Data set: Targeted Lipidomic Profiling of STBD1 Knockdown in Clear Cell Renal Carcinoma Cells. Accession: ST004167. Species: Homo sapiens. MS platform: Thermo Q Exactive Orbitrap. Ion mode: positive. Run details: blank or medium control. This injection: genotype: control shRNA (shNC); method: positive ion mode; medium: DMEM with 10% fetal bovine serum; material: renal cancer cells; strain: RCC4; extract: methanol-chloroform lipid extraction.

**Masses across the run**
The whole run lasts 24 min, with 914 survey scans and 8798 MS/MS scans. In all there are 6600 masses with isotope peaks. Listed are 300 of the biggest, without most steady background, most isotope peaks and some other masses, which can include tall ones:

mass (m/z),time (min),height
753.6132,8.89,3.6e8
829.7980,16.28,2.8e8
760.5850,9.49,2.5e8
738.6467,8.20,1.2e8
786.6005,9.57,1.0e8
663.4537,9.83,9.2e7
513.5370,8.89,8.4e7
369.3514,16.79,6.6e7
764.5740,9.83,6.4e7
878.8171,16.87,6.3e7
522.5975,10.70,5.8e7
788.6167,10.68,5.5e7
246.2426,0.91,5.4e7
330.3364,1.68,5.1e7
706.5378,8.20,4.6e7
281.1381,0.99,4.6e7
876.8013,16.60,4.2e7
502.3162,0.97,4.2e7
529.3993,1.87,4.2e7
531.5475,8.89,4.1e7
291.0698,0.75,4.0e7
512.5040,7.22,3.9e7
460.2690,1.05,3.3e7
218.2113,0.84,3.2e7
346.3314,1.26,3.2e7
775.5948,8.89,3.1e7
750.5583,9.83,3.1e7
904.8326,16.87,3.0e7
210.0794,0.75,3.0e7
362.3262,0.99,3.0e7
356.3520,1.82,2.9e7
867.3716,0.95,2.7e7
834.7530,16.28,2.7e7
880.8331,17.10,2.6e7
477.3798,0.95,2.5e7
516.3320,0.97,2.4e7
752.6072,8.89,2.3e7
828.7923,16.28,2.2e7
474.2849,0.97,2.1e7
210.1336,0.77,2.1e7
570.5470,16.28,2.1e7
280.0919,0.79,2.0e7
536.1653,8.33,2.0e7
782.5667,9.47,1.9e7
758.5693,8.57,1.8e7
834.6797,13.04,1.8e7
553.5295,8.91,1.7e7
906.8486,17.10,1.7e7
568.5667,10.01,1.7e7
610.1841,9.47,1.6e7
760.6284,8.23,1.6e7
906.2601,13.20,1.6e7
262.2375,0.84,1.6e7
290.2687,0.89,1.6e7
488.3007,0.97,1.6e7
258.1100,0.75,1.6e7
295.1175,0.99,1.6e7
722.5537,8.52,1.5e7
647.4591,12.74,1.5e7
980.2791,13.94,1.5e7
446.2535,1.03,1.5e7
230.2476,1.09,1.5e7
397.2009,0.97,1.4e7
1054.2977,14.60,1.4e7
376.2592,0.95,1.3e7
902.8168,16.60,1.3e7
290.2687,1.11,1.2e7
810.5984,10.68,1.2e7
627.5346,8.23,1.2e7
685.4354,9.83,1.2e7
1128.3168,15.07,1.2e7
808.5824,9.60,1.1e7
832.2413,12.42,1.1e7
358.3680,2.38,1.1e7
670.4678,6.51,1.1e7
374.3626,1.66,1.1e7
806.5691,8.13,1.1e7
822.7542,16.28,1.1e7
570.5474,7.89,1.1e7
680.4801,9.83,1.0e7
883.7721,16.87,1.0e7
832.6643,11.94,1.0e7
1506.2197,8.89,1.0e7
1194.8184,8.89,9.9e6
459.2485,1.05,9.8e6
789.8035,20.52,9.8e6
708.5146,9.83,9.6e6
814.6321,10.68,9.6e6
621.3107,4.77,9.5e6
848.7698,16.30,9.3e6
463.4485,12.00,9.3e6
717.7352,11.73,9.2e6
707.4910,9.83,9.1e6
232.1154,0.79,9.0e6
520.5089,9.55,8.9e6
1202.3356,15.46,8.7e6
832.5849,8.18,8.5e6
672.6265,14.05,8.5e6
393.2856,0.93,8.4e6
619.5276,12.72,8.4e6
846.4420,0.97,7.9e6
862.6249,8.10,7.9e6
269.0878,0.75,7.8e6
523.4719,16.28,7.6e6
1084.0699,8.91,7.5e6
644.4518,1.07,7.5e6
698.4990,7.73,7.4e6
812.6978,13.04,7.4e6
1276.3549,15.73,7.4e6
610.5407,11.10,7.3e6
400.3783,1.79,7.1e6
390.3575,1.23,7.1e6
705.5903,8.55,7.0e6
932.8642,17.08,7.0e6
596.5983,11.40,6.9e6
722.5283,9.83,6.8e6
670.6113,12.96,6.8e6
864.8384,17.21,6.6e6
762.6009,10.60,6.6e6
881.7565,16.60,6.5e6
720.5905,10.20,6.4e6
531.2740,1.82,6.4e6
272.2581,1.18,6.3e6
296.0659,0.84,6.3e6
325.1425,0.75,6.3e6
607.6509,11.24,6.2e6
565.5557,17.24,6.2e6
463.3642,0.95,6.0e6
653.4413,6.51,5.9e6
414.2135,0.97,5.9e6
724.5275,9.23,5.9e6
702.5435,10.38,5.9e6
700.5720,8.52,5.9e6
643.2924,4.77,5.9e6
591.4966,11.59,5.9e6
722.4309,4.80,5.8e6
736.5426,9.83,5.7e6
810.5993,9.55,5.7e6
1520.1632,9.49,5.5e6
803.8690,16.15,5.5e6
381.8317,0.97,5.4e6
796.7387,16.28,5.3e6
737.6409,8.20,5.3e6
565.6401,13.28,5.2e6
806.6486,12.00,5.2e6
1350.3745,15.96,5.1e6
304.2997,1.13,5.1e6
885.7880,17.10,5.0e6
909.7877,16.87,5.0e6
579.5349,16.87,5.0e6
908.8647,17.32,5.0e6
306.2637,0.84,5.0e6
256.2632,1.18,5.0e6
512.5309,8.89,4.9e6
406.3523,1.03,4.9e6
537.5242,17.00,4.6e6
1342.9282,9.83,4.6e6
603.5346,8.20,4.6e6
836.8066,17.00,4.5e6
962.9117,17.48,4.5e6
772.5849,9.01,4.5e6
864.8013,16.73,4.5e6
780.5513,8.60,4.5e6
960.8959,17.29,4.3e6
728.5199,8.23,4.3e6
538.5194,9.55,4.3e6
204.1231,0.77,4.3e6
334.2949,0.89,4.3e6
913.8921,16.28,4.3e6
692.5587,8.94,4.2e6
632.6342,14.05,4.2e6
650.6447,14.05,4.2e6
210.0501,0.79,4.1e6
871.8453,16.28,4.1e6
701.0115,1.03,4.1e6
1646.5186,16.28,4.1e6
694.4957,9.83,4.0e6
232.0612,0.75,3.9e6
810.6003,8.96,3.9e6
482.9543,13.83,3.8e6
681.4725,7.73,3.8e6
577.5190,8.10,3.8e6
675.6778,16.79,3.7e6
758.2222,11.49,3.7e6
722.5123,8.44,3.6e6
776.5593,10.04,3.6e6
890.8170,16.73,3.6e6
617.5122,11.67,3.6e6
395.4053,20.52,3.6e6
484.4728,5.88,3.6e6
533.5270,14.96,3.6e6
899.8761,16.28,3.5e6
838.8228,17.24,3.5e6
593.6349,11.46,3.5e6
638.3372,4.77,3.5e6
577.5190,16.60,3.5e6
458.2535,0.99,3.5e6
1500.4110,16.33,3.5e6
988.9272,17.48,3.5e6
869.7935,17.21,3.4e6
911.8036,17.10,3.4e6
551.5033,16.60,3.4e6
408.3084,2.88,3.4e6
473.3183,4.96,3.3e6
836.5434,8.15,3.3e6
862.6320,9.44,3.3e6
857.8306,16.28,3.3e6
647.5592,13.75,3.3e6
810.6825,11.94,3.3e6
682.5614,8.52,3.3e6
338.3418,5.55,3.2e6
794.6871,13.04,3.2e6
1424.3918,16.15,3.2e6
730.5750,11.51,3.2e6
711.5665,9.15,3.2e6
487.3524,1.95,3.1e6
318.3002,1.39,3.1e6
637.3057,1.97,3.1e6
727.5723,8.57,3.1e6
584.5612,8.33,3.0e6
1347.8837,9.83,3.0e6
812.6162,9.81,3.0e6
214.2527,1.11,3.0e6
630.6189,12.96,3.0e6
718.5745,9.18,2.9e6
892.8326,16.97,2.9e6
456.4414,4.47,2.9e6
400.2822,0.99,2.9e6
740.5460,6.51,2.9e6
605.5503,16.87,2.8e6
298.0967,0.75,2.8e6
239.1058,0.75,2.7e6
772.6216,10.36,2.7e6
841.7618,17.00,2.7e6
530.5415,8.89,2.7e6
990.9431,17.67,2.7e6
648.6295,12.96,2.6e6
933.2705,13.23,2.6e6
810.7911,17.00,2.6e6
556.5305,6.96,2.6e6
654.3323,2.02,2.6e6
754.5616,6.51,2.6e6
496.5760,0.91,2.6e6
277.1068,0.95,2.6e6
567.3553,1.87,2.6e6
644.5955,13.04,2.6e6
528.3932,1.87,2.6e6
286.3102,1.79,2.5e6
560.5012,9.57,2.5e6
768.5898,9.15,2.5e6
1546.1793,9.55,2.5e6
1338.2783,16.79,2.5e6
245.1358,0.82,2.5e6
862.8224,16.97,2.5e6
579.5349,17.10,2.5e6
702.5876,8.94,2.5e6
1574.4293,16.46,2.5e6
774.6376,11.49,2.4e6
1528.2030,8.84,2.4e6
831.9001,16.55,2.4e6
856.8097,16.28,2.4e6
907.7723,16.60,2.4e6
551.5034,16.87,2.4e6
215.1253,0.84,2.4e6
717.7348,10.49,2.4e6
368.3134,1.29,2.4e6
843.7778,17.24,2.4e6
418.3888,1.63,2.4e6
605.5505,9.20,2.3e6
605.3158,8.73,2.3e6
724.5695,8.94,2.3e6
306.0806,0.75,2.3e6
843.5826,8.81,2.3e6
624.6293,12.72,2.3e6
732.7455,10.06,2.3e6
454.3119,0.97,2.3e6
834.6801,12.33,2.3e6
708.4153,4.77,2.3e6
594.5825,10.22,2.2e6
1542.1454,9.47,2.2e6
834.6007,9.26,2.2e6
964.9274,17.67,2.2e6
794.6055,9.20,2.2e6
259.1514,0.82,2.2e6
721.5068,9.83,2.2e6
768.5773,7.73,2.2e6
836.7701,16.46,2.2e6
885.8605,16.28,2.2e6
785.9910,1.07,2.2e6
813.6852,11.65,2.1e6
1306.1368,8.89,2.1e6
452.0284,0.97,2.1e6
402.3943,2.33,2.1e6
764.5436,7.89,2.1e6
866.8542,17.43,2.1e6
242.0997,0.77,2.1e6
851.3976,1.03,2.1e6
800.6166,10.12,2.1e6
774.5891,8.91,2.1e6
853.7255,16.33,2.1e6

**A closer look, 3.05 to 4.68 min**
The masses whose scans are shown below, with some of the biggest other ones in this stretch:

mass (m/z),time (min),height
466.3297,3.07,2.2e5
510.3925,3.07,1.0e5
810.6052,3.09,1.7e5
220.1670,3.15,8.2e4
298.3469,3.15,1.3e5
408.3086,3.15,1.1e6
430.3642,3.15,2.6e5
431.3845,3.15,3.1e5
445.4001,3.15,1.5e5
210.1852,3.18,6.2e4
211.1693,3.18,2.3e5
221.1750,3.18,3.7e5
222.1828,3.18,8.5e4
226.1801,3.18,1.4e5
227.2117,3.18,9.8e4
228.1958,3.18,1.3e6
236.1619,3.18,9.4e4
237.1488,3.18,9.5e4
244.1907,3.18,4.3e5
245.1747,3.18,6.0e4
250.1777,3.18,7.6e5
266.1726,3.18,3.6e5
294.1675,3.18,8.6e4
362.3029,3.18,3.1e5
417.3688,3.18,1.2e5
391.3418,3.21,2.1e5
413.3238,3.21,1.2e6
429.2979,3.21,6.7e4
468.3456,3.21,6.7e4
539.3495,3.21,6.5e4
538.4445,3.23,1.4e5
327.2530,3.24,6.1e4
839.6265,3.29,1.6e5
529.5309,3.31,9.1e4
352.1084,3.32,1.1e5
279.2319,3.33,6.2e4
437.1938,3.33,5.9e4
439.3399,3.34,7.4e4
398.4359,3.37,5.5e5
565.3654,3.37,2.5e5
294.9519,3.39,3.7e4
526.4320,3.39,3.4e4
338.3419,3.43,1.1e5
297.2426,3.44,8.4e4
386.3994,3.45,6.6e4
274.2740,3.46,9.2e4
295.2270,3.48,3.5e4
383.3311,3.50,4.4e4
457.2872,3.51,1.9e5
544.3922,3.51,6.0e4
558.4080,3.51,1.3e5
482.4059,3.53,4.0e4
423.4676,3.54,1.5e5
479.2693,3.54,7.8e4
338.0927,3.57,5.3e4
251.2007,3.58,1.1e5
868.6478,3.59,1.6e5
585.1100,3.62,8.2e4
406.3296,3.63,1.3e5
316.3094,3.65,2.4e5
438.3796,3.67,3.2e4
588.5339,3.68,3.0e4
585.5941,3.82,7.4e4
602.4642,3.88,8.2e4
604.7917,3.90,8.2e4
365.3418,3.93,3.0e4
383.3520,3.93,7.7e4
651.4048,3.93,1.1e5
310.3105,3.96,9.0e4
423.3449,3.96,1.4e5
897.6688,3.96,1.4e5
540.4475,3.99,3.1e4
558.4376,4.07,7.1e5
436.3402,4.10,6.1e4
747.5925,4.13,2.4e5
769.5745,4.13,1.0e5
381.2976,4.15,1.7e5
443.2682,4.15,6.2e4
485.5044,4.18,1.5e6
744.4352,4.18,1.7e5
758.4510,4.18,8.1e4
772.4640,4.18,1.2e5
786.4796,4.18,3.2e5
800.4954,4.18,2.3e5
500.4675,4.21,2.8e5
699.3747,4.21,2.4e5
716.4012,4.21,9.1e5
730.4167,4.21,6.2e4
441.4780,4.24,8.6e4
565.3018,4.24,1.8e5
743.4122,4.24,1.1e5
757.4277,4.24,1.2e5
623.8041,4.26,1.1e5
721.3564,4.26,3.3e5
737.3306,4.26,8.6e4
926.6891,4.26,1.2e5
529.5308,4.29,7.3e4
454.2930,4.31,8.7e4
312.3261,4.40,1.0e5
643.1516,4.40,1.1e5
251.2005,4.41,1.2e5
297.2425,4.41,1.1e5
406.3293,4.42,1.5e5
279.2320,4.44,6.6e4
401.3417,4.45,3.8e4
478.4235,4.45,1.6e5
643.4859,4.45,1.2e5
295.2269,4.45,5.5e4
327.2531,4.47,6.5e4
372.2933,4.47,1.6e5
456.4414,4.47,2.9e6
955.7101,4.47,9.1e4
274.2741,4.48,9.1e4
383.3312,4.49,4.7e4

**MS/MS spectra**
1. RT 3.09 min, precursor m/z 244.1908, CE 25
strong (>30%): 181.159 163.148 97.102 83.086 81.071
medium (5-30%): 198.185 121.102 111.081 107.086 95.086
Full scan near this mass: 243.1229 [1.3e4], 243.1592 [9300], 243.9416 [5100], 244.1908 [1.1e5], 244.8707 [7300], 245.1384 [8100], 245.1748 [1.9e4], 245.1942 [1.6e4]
The ion is C13H26NO3+. Confidence 1.00.
Fragment ions: 81.071 = C6H9+; 83.086 = C6H11+; 95.086 = C7H11+; 97.102 = C7H13+; 107.086 = C8H11+; 111.081 = C7H11O+; 121.102 = C9H13+; 163.148 = C12H19+; 181.159 = C12H21O+ loss of CH5NO2; 198.185 = C12H24NO+ loss of CH2O2

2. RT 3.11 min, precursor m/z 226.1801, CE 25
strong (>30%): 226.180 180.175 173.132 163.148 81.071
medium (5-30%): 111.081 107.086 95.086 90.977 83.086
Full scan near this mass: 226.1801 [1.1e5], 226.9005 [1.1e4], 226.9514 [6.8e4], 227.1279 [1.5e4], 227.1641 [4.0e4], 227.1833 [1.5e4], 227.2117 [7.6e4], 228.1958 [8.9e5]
The ion is C13H24NO2+. Confidence 0.99.
Fragment ions: 81.071 = C6H9+; 83.086 = C6H11+; 95.086 = C7H11+; 107.086 = C8H11+; 111.081 = C7H11O+; 163.148 = C12H19+ loss of CH5NO2; 173.132 = C13H17+ loss of 2 H2O + NH3; 180.175 = C12H22N+ loss of CH2O2; 226.180 = C13H24NO2+ (precursor)

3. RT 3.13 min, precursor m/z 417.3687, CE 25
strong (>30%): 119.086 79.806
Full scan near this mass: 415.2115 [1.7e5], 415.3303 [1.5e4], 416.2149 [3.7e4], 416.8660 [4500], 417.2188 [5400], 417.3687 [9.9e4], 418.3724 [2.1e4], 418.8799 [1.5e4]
Ion formula probably C26H50NaO2+. This ion alone may not settle the call. Confidence 0.72.
Fragment ions: 119.086 = C9H11+

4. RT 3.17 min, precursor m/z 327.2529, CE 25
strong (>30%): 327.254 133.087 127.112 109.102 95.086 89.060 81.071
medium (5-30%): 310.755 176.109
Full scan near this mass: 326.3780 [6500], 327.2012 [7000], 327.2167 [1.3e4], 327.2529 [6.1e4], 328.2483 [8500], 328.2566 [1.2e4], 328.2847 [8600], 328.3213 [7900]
The ion is C19H35O4+. Confidence 1.00.
Fragment ions: 81.071 = C6H9+; 95.086 = C7H11+; 109.102 = C8H13+; 127.112 = C8H15O+; 327.254 = C19H35O4+ (precursor)

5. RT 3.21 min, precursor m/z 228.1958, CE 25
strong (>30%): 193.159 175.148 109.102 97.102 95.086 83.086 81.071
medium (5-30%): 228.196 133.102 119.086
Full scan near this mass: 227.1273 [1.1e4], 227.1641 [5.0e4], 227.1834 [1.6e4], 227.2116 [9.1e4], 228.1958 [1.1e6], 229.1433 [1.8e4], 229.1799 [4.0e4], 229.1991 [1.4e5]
The ion is C13H26NO2+. Confidence 1.00.
Fragment ions: 81.071 = C6H9+; 83.086 = C6H11+; 95.086 = C7H11+; 97.102 = C7H13+; 109.102 = C8H13+; 119.086 = C9H11+; 133.102 = C10H13+; 175.148 = C13H19+ loss of 2 H2O + NH3; 193.159 = C13H21O+ loss of H2O + NH3; 228.196 = C13H26NO2+ (precursor)

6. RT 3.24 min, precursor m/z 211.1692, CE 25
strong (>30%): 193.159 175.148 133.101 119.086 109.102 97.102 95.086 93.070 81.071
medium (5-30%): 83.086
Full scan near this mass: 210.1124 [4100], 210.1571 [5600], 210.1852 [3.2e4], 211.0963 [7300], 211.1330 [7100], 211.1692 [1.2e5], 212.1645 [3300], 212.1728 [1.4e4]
Comes out with scan 5, and the two masses fit one molecule, C13H25NO2, as [M+H]+ there and [M+H-NH3]+ here. That would make the ion C13H23O2+.
Fragment ions: 81.071 = C6H9+; 83.086 = C6H11+; 93.070 = C7H9+; 95.086 = C7H11+; 97.102 = C7H13+; 109.102 = C8H13+; 133.101 = C10H13+; 175.148 = C13H19+ loss of 2 H2O; 193.159 = C13H21O+ loss of H2O

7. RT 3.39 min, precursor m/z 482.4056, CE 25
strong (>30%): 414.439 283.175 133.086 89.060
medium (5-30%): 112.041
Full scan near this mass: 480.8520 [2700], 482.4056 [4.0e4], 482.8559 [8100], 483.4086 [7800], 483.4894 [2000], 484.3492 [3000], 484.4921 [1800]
The ion is C25H56NO7+. Confidence 0.96. Class: Organooxygen compounds. This scan alone may not settle the call.

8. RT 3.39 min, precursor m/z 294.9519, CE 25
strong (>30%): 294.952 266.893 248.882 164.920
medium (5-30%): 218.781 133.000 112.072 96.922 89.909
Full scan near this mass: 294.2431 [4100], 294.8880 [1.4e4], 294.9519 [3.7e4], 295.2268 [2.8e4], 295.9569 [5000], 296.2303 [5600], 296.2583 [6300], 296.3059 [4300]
Likely inorganic or metal-containing ion. This scan alone may not settle the call. Confidence 0.78. The spectrum may be mixed.

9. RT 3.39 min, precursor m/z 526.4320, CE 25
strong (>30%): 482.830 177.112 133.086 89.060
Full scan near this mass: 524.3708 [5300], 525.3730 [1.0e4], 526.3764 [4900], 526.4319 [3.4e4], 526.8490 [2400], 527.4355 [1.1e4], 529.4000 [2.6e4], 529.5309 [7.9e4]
Ion C27H60NO8+, likely [M+NH4]+ of C27H56O8; structure open. This scan alone may not settle the call. Confidence 0.92.
Ranked candidates for C27H56O8 [M+NH4]+: CCCCCCCCCCCCCOCCOCCOCCOCCOCCOCCOCCO 17%; CCCCCCCCCCCC(C)OCCOCCOCCOCCOCCOCCOCCO (in silico) 9%; not listed 74%

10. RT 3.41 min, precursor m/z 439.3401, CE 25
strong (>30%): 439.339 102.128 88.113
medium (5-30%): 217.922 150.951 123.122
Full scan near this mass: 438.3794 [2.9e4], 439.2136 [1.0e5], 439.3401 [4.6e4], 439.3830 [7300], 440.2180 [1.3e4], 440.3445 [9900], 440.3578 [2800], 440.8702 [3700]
Small ions: 102.128 C6H16N+, 88.113 C5H14N+. No formula scored well. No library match. The spectrum may be mixed.

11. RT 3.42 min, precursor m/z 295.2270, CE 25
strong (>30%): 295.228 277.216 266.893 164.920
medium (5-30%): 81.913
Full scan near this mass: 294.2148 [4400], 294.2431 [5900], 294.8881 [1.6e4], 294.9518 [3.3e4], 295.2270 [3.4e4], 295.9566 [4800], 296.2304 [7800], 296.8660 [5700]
Ion formula probably C18H31O3+. Some main peaks are unassigned, so the spectrum may be mixed. The spectrum may be mixed.

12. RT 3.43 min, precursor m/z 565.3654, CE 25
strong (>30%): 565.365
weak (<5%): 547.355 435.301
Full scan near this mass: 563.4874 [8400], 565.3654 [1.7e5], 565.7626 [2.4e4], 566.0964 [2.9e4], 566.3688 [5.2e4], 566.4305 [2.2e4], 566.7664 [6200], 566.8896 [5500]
Ion C29H54N2NaO5S+, likely [M+Na]+ of C29H54N2O5S; structure open. Confidence 0.89. Class: Fatty Acyls. This ion alone may not settle the call.
Fragment ions: 547.355 = C29H52N2NaO4S+ loss of H2O; 565.365 = C29H54N2NaO5S+ (precursor)

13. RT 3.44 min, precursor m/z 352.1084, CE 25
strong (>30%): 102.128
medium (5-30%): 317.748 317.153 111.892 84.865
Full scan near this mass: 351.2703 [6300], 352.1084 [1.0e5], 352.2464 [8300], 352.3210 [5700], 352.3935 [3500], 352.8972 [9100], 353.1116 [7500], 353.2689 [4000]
Small ions: 102.128 C6H16N+. Candidate ion formulas, none certain: C9H22NO13+, score 0.44. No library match.

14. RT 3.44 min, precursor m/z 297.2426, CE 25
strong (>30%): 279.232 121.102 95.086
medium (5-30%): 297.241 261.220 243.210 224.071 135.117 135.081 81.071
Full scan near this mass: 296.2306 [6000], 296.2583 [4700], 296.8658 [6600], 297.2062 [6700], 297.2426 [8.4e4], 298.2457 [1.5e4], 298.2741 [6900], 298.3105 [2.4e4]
The ion is C18H33O3+.

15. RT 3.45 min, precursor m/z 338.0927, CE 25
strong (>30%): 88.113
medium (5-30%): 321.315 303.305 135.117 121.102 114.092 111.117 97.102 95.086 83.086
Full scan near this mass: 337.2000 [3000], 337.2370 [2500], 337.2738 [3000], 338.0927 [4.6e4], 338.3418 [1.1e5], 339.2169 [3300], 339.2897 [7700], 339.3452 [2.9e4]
Small ions: 121.102 C9H13+, 114.092 C6H12NO+, 111.117 C8H15+, 97.102 C7H13+, 95.086 C7H11+, 88.113 C5H14N+, 83.086 C6H11+. No formula scored well. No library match. The spectrum may be mixed.

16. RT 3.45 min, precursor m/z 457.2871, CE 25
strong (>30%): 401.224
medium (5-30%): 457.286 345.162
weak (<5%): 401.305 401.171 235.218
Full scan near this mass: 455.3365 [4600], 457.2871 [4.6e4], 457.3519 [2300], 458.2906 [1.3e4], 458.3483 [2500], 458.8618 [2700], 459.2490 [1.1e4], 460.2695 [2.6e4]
Ion formula probably C28H42O3P+. This scan alone may not settle the call.

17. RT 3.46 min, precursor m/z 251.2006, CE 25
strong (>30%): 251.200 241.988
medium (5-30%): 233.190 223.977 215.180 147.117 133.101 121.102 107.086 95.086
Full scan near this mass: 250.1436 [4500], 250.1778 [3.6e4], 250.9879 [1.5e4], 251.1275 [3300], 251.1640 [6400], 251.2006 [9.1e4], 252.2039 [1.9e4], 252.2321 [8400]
The ion is C16H27O2+. Confidence 0.91.
Fragment ions: 95.086 = C7H11+; 107.086 = C8H11+; 121.102 = C9H13+; 133.101 = C10H13+; 147.117 = C11H15+; 215.180 = C16H23+ loss of 2 H2O; 233.190 = C16H25O+ loss of H2O; 251.200 = C16H27O2+ (precursor)

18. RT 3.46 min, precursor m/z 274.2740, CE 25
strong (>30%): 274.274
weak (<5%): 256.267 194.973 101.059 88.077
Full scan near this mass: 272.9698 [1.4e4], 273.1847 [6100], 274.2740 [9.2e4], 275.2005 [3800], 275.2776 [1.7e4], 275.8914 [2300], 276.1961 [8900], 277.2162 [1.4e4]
The ion is C16H36NO2+.

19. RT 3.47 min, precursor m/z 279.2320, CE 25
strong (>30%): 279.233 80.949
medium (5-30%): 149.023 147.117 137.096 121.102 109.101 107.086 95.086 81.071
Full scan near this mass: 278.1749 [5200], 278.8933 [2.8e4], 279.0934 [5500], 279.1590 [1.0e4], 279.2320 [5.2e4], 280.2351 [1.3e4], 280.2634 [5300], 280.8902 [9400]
The ion is C18H31O2+. Confidence 0.97. The spectrum may be mixed.
Fragment ions: 81.071 = C6H9+; 95.086 = C7H11+; 107.086 = C8H11+; 109.101 = C8H13+; 121.102 = C9H13+; 137.096 = C9H13O+; 147.117 = C11H15+; 279.233 = C18H31O2+ (precursor)

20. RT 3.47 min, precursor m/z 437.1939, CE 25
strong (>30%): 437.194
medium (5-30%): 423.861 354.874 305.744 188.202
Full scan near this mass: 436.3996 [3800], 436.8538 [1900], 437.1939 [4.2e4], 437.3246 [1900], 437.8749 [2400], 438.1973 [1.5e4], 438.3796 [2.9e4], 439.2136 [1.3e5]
Ion formula probably C24H30NaO6+. This ion alone may not settle the call.

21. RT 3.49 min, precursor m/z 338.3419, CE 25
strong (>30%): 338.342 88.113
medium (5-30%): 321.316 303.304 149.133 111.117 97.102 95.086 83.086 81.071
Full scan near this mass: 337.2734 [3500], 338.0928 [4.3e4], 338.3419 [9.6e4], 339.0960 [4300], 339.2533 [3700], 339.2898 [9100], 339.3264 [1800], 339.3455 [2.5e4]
Likely the lipid FA 22:1 amide (C22H43NO, [M+H]+). Confidence 0.82.
Fragment ions: 81.071 = C6H9+; 83.086 = C6H11+; 88.113 = C5H14N+; 95.086 = C7H11+; 97.102 = C7H13+; 111.117 = C8H15+; 149.133 = C11H17+; 321.316 = C22H41O+ loss of NH3; 338.342 = C22H44NO+ (precursor)

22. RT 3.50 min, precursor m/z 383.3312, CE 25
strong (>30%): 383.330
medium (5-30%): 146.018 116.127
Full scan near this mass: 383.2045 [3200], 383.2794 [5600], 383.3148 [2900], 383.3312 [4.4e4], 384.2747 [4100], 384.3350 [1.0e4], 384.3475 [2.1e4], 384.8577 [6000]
Ion formula probably C27H43O+. This scan alone may not settle the call.

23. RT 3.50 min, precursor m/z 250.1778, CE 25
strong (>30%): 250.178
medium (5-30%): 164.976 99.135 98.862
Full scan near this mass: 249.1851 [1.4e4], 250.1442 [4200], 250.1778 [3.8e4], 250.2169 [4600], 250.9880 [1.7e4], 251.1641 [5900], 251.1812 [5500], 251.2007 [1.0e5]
This mass peaks at the same time as that of scan 5, and together they fit one molecule, C13H25NO2, as [M+H]+ there and [M+Na]+ here. So this ion is probably C13H25NNaO2+.

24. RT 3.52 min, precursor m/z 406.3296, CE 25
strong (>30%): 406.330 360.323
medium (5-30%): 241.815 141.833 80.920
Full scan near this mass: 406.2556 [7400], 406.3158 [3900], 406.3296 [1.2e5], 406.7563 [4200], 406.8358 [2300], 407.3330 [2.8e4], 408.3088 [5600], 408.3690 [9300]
Ion formula probably C23H45NNaO3+. This scan alone may not settle the call.

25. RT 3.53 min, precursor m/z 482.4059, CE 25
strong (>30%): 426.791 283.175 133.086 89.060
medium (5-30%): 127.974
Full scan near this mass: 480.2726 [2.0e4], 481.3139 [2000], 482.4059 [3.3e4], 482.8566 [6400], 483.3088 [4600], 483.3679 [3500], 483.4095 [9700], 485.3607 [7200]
Ion C25H56NO7+, likely [M+NH4]+ of C25H52O7; structure open. This scan alone may not settle the call. Confidence 0.87.
Ranked candidates for C25H52O7 [M+NH4]+: CCCCCCCCCCCCCOCCOCCOCCOCCOCCOCCO 25%; CCCCCCCCCCCC(C)OCCOCCOCCOCCOCCOCCO (in silico) 5%; not listed 70%

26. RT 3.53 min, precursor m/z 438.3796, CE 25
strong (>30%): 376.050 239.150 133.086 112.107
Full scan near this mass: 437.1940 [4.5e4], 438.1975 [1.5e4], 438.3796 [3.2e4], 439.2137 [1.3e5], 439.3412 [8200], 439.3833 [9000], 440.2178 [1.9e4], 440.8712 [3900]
Ion C23H52NO6+, likely [M+NH4]+ of C23H48O6; structure open. This scan alone may not settle the call. Confidence 0.89.
Fragment ions: 239.150 = C10H23O6+
Ranked candidates for C23H48O6 [M+NH4]+: 2-[2-[2-[2-(2-tridecoxyethoxy)ethoxy]ethoxy]ethoxy]ethanol, CCCCCCCCCCCCCOCCOCCOCCOCCOCCO 17%; CCCCCCCCCCCC(C)OCCOCCOCCOCCOCCO (in silico) 4%; not listed 79%

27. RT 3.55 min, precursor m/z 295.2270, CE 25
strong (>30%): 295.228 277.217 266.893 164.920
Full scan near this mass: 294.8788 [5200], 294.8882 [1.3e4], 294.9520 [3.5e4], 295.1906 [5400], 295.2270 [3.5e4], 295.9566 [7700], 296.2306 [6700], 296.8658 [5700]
The ion is C18H31O3+. This scan alone may not settle the call. The spectrum may be mixed.

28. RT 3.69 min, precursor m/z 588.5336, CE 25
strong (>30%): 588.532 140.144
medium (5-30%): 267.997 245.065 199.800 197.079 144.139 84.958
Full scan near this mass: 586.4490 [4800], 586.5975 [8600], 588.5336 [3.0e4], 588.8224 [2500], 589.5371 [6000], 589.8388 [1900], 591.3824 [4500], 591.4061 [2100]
Small ions: 144.139 C8H18NO+, 140.144 C9H18N+. Candidate ion formulas, none certain: C38H70NO3+, score 0.18. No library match.

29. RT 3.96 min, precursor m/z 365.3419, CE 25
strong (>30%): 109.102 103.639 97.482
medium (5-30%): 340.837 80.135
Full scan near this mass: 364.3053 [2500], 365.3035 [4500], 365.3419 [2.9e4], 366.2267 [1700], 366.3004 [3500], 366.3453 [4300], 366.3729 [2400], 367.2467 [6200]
Ion formula probably C24H45O2+. This ion alone may not settle the call. Some main peaks are unassigned, so the spectrum may be mixed.

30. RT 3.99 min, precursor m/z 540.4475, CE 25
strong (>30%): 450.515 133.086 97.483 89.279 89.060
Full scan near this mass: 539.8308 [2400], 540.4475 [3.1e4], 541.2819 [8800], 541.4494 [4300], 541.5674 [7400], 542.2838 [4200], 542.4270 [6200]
Ion formula probably C28H62NO8+. Some main peaks are unassigned, so the spectrum may be mixed.

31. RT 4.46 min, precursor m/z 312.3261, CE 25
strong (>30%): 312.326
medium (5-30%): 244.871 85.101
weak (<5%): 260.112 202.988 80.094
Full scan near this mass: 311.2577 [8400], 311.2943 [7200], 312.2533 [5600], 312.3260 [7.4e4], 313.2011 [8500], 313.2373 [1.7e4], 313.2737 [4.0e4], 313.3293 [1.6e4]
Ion formula probably C20H42NO+.

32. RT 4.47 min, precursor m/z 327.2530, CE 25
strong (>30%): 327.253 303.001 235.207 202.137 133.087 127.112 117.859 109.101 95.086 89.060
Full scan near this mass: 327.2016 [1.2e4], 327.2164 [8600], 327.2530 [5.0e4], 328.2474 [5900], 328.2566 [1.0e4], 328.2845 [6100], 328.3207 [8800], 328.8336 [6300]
Ion formula probably C19H35O4+. Confidence 0.71.
Fragment ions: 95.086 = C7H11+; 109.101 = C8H13+; 127.112 = C8H15O+; 235.207 = C16H27O+ loss of C3H8O3; 327.253 = C19H35O4+ (precursor)

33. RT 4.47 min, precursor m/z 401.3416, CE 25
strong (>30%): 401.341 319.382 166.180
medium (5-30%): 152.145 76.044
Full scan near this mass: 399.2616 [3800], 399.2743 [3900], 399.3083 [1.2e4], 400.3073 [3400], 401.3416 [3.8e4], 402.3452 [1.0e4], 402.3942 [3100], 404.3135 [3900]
Ion formula probably C27H45O2+. Some main peaks are unassigned, so the spectrum may be mixed.

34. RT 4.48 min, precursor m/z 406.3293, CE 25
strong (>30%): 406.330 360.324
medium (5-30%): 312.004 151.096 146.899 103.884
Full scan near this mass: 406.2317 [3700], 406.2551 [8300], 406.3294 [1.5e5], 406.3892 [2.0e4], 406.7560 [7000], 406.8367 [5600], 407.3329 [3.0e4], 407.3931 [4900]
Ion formula probably C23H45NNaO3+.

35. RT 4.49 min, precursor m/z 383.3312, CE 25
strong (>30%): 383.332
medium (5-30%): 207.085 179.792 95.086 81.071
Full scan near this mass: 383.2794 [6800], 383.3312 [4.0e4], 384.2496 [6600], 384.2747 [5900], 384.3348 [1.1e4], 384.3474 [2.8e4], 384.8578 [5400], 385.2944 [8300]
Ion formula probably C27H43O+. Confidence 0.78.
Fragment ions: 81.071 = C6H9+; 95.086 = C7H11+; 383.332 = C27H43O+ (precursor)
Ranked candidates for C27H42O [M+H]+: 3,5-cholestadien-7-one, CC(C)CCCC(C)C1CCC2C3C(=O)C=C4C=CCCC4(C)C3CCC12C 42%; CC(C)CCCC(C)C1CCC2C3C(C=O)=C4C=CCCC4(C)C3CCC12C 6%; CC(C)CCCC(C)C1CCC2C3C=CC4=CCCC(=O)C4(C)C3CCC12C 4%; not listed 48%

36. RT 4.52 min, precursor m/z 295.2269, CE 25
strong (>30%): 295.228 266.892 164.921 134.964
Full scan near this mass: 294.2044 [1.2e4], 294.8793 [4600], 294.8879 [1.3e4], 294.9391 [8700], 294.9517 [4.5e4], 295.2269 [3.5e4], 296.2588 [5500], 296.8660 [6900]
Ion formula probably C18H31O3+. This scan alone may not settle the call. Some main peaks are unassigned, so the spectrum may be mixed. The spectrum may be mixed.

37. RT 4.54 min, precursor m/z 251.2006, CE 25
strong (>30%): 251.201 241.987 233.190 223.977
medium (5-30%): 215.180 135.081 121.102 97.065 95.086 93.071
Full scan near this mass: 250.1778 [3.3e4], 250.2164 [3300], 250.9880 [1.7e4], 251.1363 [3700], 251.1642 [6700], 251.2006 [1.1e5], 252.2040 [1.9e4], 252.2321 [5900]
The ion is C16H27O2+. Confidence 0.91.
Fragment ions: 93.071 = C7H9+; 95.086 = C7H11+; 97.065 = C6H9O+; 121.102 = C9H13+; 135.081 = C9H11O+; 215.180 = C16H23+ loss of 2 H2O; 233.190 = C16H25O+ loss of H2O; 251.201 = C16H27O2+ (precursor)

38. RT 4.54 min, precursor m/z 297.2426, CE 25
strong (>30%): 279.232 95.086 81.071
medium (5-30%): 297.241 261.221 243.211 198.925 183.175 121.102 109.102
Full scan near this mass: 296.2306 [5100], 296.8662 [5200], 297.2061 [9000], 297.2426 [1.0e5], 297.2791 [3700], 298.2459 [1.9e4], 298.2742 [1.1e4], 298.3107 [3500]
The ion is C18H33O3+.

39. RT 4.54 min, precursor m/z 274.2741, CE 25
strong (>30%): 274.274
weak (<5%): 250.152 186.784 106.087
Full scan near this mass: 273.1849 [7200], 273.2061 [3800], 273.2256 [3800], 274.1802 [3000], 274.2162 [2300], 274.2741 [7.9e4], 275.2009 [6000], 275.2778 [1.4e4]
The ion is C16H36NO2+.

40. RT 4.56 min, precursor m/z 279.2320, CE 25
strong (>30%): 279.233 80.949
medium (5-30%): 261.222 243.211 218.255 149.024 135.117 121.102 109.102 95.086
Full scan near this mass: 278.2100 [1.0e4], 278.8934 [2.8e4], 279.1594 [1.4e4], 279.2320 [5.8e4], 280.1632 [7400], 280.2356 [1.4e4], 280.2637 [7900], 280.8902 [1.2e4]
The ion is C18H31O2+. The spectrum may be mixed.

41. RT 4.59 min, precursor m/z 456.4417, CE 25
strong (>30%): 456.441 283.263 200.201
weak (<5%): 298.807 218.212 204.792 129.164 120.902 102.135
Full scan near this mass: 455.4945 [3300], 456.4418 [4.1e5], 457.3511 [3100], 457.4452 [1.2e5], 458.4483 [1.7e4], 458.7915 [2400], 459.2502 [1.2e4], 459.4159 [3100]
Ion formula probably C28H58NO3+. This scan alone may not settle the call. Confidence 0.83.
Fragment ions: 200.201 = C12H26NO+; 218.212 = C12H28NO2+; 456.441 = C28H58NO3+ (precursor)

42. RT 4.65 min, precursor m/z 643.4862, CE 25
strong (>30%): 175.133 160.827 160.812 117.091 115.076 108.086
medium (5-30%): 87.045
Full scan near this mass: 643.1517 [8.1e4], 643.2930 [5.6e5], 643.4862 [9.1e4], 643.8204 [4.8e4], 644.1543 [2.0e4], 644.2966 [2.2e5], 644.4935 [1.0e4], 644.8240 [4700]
Small ions: 117.091 C6H13O2+, 115.076 C6H11O2+, 87.045 C4H7O2+. No formula scored well. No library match. The spectrum may be mixed.

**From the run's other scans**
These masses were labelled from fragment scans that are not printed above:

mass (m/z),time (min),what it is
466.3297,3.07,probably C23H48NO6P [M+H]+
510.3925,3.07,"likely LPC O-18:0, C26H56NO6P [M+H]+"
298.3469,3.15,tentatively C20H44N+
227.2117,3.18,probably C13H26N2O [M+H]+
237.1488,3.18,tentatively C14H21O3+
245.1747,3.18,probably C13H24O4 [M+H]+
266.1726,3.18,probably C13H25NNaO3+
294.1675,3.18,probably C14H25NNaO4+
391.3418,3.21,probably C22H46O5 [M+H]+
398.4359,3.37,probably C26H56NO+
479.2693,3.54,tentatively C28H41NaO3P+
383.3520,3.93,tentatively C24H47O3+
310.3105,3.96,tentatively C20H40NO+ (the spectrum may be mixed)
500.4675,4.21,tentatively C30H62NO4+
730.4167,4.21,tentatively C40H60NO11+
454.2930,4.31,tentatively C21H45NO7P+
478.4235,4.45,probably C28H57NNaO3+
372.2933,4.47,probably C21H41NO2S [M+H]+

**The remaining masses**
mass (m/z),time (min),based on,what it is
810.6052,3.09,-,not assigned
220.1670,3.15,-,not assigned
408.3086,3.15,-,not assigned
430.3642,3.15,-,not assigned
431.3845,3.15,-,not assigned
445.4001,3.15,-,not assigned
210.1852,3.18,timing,probably [M+H-NH3]+ of the molecule that gives 227.2117 (C13H26N2O)
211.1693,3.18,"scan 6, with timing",probably [M+H-NH3]+ of the molecule that gives 228.1958 (C13H25NO2)
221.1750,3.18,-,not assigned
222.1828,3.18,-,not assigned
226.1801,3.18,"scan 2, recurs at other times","C13H24NO2+ (perhaps background, or a peak's tail)"
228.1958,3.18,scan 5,"C13H26NO2+, which with 250.1777 and 211.1693 fits [M+H]+ of C13H25NO2"
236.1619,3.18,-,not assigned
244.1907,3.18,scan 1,C13H26NO3+
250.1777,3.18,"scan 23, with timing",probably [M+Na]+ of the molecule that gives 228.1958 (C13H25NO2)
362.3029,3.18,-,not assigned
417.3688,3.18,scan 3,tentatively C26H50NaO2+
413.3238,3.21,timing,probably [M+Na]+ of the molecule that gives 391.3418 (C22H46O5)
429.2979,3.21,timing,probably [M+K]+ of the molecule that gives 391.3418 (C22H46O5)
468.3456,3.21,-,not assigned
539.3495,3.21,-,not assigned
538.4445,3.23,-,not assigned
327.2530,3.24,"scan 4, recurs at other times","C19H35O4+ (perhaps background, or a peak's tail)"
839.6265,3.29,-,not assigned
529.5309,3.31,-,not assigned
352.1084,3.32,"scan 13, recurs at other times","not assigned (perhaps background, or a peak's tail)"
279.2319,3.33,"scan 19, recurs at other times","C18H31O2+ (the spectrum may be mixed) (perhaps background, or a peak's tail)"
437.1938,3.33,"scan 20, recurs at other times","tentatively C24H30NaO6+ (perhaps background, or a peak's tail)"
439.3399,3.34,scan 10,not assigned
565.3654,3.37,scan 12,probably C29H54N2O5S [M+Na]+
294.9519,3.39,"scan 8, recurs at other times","probably an inorganic or metal-containing ion (perhaps background, or a peak's tail)"
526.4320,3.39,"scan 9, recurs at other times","probably C27H56O8 [M+NH4]+ (perhaps background, or a peak's tail)"
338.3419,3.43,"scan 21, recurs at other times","likely FA 22:1 amide, C22H43NO [M+H]+, usually a lab contaminant (perhaps background, or a peak's tail)"
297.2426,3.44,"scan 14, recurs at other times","probably C18H33O3+ (perhaps background, or a peak's tail)"
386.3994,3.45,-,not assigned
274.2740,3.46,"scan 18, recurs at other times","probably C16H36NO2+ (perhaps background, or a peak's tail)"
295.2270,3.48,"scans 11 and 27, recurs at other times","tentatively C18H31O3+ (the spectrum may be mixed) (perhaps background, or a peak's tail)"
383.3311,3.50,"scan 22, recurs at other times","tentatively C27H43O+ (perhaps background, or a peak's tail)"
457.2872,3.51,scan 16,tentatively C28H42O3P+
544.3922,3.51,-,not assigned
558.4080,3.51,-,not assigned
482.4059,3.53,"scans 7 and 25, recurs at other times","probably C25H52O7 [M+NH4]+ (perhaps background, or a peak's tail)"
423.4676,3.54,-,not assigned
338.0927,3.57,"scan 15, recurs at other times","not assigned (perhaps background, or a peak's tail)"
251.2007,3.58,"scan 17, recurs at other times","C16H27O2+ (perhaps background, or a peak's tail)"
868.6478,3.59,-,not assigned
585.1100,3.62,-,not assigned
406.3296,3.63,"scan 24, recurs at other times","tentatively C23H45NNaO3+ (perhaps background, or a peak's tail)"
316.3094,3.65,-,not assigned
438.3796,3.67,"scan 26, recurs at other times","probably C23H48O6 [M+NH4]+ (perhaps background, or a peak's tail)"
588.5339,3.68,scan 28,not assigned
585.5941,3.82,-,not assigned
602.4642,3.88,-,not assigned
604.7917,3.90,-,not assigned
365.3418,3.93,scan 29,tentatively C24H45O2+ (the spectrum may be mixed)
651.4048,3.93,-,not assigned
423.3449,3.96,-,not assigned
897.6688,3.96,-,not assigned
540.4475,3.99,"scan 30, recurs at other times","tentatively C28H62NO8+ (the spectrum may be mixed) (perhaps background, or a peak's tail)"
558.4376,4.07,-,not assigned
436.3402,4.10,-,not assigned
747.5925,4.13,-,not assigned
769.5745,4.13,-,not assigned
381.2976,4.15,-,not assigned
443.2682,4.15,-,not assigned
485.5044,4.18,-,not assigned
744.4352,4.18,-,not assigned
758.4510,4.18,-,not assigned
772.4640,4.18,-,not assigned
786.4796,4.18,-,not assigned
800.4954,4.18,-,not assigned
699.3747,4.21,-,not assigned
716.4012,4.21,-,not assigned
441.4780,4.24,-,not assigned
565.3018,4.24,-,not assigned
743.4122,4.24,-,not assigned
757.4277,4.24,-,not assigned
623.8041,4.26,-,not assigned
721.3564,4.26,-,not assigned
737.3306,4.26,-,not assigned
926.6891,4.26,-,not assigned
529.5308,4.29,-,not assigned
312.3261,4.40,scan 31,tentatively C20H42NO+
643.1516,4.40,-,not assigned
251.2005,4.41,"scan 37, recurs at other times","C16H27O2+ (perhaps background, or a peak's tail)"
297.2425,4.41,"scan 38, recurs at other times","probably C18H33O3+ (perhaps background, or a peak's tail)"
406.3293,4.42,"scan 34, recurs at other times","tentatively C23H45NNaO3+ (perhaps background, or a peak's tail)"
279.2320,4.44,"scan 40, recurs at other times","probably C18H31O2+ (the spectrum may be mixed) (perhaps background, or a peak's tail)"
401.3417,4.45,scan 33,tentatively C27H45O2+ (the spectrum may be mixed)
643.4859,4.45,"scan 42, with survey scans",probably an isotope peak of 643.1516
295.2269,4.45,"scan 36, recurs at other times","tentatively C18H31O3+ (the spectrum may be mixed) (perhaps background, or a peak's tail)"
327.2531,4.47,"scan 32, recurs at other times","tentatively C19H35O4+ (perhaps background, or a peak's tail)"
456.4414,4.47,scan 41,tentatively C28H58NO3+
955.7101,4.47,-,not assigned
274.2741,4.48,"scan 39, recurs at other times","probably C16H36NO2+ (perhaps background, or a peak's tail)"
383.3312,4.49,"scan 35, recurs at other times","tentatively C27H43O+ (perhaps background, or a peak's tail)"

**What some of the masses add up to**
- At 3.18 min, 2 masses probably come from one molecule, C13H26N2O: 227.2117 [M+H]+ and 210.1852 [M+H-NH3]+.
- At 3.18 min, 3 masses probably come from one molecule, C13H25NO2: 228.1958 [M+H]+, 250.1777 [M+Na]+ and 211.1693 [M+H-NH3]+.
- At 3.21 min, 3 masses probably come from one molecule, C22H46O5: 391.3418 [M+H]+, 413.3238 [M+Na]+ and 429.2979 [M+K]+.